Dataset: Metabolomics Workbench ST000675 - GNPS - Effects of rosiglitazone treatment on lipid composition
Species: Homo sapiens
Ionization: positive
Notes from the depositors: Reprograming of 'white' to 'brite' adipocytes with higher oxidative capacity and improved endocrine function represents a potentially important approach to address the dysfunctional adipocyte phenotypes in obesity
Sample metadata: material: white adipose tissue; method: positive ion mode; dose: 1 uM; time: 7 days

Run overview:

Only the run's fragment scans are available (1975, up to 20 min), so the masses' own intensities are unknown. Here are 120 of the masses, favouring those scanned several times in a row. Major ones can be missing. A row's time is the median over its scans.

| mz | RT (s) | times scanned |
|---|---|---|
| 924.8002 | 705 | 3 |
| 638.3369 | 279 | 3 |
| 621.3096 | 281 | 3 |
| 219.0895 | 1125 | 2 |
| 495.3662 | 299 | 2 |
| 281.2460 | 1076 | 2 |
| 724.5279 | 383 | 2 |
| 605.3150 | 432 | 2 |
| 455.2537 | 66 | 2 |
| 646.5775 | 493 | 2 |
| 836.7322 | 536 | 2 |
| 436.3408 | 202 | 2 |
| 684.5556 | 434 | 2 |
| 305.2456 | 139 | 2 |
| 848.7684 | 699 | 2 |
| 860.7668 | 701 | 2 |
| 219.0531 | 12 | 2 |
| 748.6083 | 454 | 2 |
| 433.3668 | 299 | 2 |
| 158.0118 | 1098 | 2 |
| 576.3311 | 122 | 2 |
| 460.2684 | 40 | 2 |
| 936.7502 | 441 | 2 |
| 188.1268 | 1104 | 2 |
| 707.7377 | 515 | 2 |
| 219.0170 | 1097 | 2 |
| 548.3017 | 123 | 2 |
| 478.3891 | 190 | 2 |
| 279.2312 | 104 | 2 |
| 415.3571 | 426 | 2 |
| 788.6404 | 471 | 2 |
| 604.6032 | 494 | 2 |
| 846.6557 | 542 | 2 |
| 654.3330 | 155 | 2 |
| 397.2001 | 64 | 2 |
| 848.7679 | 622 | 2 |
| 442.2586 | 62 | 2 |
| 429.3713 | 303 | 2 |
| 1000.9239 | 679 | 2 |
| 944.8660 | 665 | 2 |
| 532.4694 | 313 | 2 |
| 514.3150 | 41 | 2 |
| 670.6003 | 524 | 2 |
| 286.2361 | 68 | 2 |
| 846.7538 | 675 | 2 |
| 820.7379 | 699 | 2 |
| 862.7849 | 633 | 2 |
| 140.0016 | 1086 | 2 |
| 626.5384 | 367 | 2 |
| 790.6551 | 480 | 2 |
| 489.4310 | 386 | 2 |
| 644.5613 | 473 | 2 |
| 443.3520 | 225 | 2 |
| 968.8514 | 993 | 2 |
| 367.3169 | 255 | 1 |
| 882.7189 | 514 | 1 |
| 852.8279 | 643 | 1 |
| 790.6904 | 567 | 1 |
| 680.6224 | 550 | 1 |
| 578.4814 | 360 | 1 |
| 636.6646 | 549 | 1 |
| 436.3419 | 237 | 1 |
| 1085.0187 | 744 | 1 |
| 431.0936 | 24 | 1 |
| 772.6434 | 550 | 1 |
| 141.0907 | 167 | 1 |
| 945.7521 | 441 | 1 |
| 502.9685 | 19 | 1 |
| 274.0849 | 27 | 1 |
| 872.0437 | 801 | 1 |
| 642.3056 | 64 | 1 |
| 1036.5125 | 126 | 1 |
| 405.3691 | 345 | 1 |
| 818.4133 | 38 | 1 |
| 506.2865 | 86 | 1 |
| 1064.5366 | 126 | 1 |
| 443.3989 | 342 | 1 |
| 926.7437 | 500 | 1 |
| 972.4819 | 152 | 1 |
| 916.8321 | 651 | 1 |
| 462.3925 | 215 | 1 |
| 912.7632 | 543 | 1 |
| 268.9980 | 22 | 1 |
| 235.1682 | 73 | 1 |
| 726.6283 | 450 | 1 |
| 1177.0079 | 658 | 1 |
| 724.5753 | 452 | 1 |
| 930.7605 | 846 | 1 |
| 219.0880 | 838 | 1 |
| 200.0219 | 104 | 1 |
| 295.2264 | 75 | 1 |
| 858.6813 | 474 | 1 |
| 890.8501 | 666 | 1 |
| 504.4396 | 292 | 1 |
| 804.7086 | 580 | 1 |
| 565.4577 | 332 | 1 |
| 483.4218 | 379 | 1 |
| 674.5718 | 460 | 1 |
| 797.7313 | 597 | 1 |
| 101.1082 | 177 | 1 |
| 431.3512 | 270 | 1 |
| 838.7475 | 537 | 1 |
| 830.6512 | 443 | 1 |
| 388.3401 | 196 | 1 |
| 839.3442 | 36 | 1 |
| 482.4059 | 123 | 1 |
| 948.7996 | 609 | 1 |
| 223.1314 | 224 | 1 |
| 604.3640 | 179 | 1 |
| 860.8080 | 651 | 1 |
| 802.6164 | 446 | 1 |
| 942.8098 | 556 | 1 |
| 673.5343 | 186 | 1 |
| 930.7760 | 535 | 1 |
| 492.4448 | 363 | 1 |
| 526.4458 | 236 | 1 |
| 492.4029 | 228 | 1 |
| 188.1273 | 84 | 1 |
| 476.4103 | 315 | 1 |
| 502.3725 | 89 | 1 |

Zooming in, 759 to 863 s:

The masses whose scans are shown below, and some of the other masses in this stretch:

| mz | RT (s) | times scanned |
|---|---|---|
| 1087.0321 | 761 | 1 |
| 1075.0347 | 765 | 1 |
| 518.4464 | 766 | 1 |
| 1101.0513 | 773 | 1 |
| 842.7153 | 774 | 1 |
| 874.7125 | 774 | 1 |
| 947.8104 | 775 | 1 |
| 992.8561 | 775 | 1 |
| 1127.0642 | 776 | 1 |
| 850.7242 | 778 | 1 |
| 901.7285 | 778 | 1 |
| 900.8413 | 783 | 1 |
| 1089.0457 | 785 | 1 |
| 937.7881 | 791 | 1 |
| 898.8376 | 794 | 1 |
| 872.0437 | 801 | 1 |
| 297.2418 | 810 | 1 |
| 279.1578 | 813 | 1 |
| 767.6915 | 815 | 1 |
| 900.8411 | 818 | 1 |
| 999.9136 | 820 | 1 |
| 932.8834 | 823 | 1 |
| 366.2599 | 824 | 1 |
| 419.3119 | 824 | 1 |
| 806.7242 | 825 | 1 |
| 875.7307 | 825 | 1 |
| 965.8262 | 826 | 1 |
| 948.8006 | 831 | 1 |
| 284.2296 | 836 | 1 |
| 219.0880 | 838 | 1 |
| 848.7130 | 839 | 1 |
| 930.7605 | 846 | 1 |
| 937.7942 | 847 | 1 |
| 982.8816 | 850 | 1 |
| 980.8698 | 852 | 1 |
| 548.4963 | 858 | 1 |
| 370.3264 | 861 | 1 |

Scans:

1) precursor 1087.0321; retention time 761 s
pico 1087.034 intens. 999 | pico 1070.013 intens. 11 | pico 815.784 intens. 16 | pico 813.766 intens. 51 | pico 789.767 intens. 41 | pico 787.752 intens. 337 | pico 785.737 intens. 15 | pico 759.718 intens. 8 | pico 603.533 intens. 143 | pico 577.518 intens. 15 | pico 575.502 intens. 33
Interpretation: Peaks explained: 787.752 C52H99O4+, 603.533 C39H71O4+. Likely formula C70H132O6 ([M+NH4]+, ion C70H136NO6+). (p = 0.99) Likely class: Glycerolipids.

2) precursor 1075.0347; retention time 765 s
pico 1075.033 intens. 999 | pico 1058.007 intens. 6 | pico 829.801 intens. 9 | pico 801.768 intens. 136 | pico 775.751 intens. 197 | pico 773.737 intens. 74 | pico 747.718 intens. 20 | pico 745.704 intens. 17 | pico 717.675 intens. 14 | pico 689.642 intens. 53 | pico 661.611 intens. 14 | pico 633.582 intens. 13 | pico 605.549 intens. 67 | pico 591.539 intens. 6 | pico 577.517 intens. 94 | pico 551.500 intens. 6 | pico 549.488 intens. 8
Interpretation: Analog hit: TG 60:1 | [M+NH4]+ | delta +84.0939 | +C6H12. So [M+NH4]+ of C69H132O6. Treat the relationship as a lead only.

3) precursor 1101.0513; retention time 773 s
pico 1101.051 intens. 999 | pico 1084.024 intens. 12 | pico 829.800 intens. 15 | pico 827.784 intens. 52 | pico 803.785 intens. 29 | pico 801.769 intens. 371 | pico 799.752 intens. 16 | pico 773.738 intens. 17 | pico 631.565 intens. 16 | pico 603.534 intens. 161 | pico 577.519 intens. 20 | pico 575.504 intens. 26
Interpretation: Ion formula probably C71H138NO6+.

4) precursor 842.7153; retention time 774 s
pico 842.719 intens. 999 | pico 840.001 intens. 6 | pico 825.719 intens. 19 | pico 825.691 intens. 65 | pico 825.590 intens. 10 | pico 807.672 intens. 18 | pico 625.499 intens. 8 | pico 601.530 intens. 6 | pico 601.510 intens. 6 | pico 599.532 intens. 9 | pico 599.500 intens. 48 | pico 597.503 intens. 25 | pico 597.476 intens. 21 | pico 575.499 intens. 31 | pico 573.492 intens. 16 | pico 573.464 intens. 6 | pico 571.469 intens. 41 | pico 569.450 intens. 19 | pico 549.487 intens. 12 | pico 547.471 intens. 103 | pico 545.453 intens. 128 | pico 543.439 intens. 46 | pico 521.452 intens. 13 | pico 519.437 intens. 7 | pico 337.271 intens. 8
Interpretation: Fragments: 599.500 C39H67O4+, 547.471 C35H63O4+, 545.453 C35H61O4+, 543.439 C35H59O4+. Likely formula C53H92O6 ([M+NH4]+, ion C53H96NO6+). (p = 0.94) Likely class: Glycerolipids.

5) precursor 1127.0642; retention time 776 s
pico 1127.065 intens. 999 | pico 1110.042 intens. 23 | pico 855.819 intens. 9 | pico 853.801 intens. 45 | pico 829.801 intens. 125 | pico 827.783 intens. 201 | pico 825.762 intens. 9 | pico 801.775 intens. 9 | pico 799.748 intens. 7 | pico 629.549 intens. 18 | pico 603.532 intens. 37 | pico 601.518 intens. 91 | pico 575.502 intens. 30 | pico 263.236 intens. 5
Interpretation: Peaks explained: 1110.042 C73H137O6+, 853.801 C57H105O4+, 829.801 C55H105O4+, 827.783 C55H103O4+. Ion formula probably C73H140NO6+.

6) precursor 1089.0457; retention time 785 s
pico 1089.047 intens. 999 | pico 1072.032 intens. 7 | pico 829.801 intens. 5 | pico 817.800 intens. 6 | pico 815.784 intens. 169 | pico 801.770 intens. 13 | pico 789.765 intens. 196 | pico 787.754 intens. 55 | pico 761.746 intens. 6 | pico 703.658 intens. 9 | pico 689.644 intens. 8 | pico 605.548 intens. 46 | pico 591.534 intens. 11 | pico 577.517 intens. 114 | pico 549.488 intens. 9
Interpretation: Peaks explained: 815.784 C54H103O4+, 789.765 C52H101O4+, 787.754 C52H99O4+, 605.548 C39H73O4+. Ion formula probably C70H138NO6+.

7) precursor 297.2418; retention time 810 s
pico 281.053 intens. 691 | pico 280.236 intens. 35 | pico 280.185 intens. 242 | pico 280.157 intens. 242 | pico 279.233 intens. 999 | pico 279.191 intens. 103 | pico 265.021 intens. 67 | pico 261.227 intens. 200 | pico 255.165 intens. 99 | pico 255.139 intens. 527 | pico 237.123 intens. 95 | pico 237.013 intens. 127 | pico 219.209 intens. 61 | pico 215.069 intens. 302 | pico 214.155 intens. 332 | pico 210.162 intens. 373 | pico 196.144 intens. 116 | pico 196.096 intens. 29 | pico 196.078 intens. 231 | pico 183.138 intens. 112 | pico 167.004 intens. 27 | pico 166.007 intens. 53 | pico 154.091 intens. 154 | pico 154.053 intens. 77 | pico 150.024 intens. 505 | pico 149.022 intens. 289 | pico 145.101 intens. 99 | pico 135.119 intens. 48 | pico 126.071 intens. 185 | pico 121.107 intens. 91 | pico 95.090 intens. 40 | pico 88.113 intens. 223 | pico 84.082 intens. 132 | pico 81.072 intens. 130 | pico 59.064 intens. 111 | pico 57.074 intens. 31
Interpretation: Mass differences fit H2O to 279.233. By mass alone: 88.113 C5H14N+.

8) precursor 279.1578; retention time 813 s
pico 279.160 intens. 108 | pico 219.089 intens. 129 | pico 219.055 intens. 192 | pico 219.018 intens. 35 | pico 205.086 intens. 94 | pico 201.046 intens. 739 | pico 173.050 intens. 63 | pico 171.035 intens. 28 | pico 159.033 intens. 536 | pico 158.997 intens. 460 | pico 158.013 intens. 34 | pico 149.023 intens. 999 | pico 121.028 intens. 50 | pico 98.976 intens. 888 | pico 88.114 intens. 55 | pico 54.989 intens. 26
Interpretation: Reads as calcium adduct ion (CaC10H27N2O4+). (p = 0.73)

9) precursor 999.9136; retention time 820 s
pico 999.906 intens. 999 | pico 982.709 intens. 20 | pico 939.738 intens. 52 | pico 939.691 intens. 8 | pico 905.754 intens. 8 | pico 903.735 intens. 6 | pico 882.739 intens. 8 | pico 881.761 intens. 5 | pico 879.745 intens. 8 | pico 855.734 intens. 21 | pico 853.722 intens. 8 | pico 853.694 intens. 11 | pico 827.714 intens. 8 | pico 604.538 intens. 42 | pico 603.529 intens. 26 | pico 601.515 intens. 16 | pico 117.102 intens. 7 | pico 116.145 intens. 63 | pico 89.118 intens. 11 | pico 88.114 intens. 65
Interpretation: By mass alone: 117.102 C5H13N2O+, 116.145 C7H18N+.

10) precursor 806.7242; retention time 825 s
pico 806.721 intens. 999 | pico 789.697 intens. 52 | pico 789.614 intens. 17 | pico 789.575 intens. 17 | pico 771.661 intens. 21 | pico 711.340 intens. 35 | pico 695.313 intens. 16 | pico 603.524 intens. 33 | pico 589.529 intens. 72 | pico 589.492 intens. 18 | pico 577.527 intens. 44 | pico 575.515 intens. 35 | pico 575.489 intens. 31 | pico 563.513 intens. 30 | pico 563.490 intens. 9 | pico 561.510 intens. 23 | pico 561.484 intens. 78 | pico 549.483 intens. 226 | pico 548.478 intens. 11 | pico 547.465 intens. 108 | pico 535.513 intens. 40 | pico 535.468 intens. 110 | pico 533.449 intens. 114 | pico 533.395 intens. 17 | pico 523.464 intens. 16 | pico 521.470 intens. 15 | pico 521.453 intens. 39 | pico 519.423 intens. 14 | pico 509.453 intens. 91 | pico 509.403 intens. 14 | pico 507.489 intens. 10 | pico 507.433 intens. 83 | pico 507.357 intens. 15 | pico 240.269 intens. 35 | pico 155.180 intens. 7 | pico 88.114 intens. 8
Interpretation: Fragments: 789.697 C50H93O6+, 561.510 C33H69O6+, 535.513 C35H67O3+, 521.453 C33H61O4+, 509.453 C32H61O4+, 240.269 C16H34N+. Ion formula C50H96NO6+; adduct and structure open.

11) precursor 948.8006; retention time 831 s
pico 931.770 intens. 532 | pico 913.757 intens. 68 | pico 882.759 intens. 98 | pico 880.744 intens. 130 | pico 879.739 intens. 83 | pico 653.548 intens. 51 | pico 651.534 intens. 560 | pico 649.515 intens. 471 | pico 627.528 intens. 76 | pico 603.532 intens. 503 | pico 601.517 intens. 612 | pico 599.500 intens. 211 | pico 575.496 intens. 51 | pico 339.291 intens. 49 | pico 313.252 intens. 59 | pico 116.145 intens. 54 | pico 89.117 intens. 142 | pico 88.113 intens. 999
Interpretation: Fragments: 651.534 C43H71O4+, 601.517 C39H69O4+. Ion formula C61H106NO6+; adduct and structure open. (p = 0.99) Likely class: Glycerolipids.

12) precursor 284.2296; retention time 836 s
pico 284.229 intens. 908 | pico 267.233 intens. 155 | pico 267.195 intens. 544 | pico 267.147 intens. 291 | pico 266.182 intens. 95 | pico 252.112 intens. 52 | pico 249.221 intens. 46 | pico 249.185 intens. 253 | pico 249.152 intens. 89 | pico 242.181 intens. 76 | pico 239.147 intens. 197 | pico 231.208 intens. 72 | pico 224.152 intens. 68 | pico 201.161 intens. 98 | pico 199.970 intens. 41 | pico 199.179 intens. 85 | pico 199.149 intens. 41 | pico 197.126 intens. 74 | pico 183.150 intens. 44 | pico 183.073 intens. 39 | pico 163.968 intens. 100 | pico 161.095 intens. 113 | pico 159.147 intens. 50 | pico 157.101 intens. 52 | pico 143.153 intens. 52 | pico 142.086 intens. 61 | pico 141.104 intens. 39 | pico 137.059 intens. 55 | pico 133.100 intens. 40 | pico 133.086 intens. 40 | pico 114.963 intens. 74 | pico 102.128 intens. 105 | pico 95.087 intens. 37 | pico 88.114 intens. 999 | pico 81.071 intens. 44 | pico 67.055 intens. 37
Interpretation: By mass alone: 143.153 C8H19N2+, 102.128 C6H16N+.

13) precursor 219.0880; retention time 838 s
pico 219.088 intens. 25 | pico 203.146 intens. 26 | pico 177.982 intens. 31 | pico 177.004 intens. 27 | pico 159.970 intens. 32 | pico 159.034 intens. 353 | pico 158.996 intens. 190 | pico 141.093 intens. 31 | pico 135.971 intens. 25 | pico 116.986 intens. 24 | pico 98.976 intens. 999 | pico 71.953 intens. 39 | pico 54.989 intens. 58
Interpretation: Likely metal adduct ion. (p = 0.71)

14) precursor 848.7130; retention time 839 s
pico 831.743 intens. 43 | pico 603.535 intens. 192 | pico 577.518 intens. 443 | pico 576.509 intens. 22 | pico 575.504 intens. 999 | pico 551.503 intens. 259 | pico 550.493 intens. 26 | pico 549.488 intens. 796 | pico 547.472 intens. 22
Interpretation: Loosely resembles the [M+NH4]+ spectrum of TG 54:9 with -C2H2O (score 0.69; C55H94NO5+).

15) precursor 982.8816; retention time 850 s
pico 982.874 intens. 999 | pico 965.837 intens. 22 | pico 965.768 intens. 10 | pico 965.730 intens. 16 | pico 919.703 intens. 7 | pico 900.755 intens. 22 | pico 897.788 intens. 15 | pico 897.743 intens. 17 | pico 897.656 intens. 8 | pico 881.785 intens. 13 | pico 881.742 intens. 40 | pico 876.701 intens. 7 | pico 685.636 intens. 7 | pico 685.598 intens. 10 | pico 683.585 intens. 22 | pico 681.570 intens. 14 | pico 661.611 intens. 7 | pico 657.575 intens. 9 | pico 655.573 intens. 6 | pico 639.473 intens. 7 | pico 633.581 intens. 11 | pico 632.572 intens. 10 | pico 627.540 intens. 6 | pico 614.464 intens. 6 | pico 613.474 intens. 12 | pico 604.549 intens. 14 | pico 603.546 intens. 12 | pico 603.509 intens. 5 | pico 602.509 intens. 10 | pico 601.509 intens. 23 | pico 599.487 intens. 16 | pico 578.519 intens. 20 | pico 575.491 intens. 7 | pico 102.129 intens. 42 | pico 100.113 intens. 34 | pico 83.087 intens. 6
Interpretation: Ion formula probably C63H116NO6+. (p = 0.85) Likely class: Glycerolipids.

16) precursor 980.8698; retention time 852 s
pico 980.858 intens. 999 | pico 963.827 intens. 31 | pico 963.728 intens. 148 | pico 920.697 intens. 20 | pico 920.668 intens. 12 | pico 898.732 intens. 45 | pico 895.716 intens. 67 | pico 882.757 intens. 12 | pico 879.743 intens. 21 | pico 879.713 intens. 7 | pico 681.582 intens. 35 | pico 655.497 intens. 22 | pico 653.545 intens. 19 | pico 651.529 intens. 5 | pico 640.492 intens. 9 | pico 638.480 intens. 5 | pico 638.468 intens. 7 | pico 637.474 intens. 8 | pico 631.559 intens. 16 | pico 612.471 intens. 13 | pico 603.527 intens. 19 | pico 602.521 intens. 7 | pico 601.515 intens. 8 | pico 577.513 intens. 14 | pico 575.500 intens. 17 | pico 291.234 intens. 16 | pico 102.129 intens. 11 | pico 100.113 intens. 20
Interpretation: By mass alone: 102.129 C6H16N+, 100.113 C6H14N+.

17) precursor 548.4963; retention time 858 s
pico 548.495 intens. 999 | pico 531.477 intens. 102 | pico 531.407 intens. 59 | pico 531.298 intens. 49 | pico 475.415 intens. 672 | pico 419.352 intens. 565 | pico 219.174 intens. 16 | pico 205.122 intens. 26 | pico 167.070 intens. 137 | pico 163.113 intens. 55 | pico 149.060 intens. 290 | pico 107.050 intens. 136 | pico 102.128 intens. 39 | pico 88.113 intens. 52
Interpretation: By mass alone: 102.128 C6H16N+, 88.113 C5H14N+.

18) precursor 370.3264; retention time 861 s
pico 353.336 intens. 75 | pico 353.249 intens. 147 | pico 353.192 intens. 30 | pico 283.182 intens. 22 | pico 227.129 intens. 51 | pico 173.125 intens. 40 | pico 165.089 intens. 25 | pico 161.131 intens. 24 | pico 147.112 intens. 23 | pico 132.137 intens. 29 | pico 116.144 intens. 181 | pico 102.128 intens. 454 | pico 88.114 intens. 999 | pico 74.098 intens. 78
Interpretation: By mass alone: 116.144 C7H18N+, 102.128 C6H16N+, 88.114 C5H14N+, 74.098 C4H12N+.

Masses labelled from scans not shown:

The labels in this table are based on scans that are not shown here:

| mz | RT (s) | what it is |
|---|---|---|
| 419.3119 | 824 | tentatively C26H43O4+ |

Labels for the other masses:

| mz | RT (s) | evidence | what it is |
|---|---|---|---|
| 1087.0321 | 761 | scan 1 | probably C70H132O6 [M+NH4]+ |
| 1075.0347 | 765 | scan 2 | probably C69H132O6 [M+NH4]+ |
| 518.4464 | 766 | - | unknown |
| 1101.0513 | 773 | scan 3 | tentatively C71H138NO6+ |
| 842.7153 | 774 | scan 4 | probably C53H92O6 [M+NH4]+ |
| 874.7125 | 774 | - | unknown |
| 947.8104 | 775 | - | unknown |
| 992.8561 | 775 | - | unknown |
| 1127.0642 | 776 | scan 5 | tentatively C73H140NO6+ |
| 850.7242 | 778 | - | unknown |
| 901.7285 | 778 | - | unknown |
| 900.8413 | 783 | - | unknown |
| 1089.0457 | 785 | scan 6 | tentatively C70H138NO6+ |
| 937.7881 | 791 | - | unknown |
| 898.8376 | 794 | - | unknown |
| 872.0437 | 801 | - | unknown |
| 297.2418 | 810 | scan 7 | unknown |
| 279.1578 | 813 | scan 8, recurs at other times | probably a calcium adduct ion (perhaps background, or a peak's tail) |
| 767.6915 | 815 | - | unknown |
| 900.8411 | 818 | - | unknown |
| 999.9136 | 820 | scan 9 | unknown |
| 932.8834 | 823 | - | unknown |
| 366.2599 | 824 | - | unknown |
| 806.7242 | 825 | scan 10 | probably C50H96NO6+ |
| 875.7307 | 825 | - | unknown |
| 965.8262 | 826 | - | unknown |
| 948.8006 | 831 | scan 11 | C61H106NO6+ |
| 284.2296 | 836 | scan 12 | unknown |
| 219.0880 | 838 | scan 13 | probably a metal adduct ion |
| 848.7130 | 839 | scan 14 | unknown |
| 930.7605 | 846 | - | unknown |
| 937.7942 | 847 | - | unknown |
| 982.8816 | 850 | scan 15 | tentatively C63H116NO6+ |
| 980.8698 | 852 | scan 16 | unknown |
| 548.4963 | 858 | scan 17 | unknown |
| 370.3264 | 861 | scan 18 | unknown |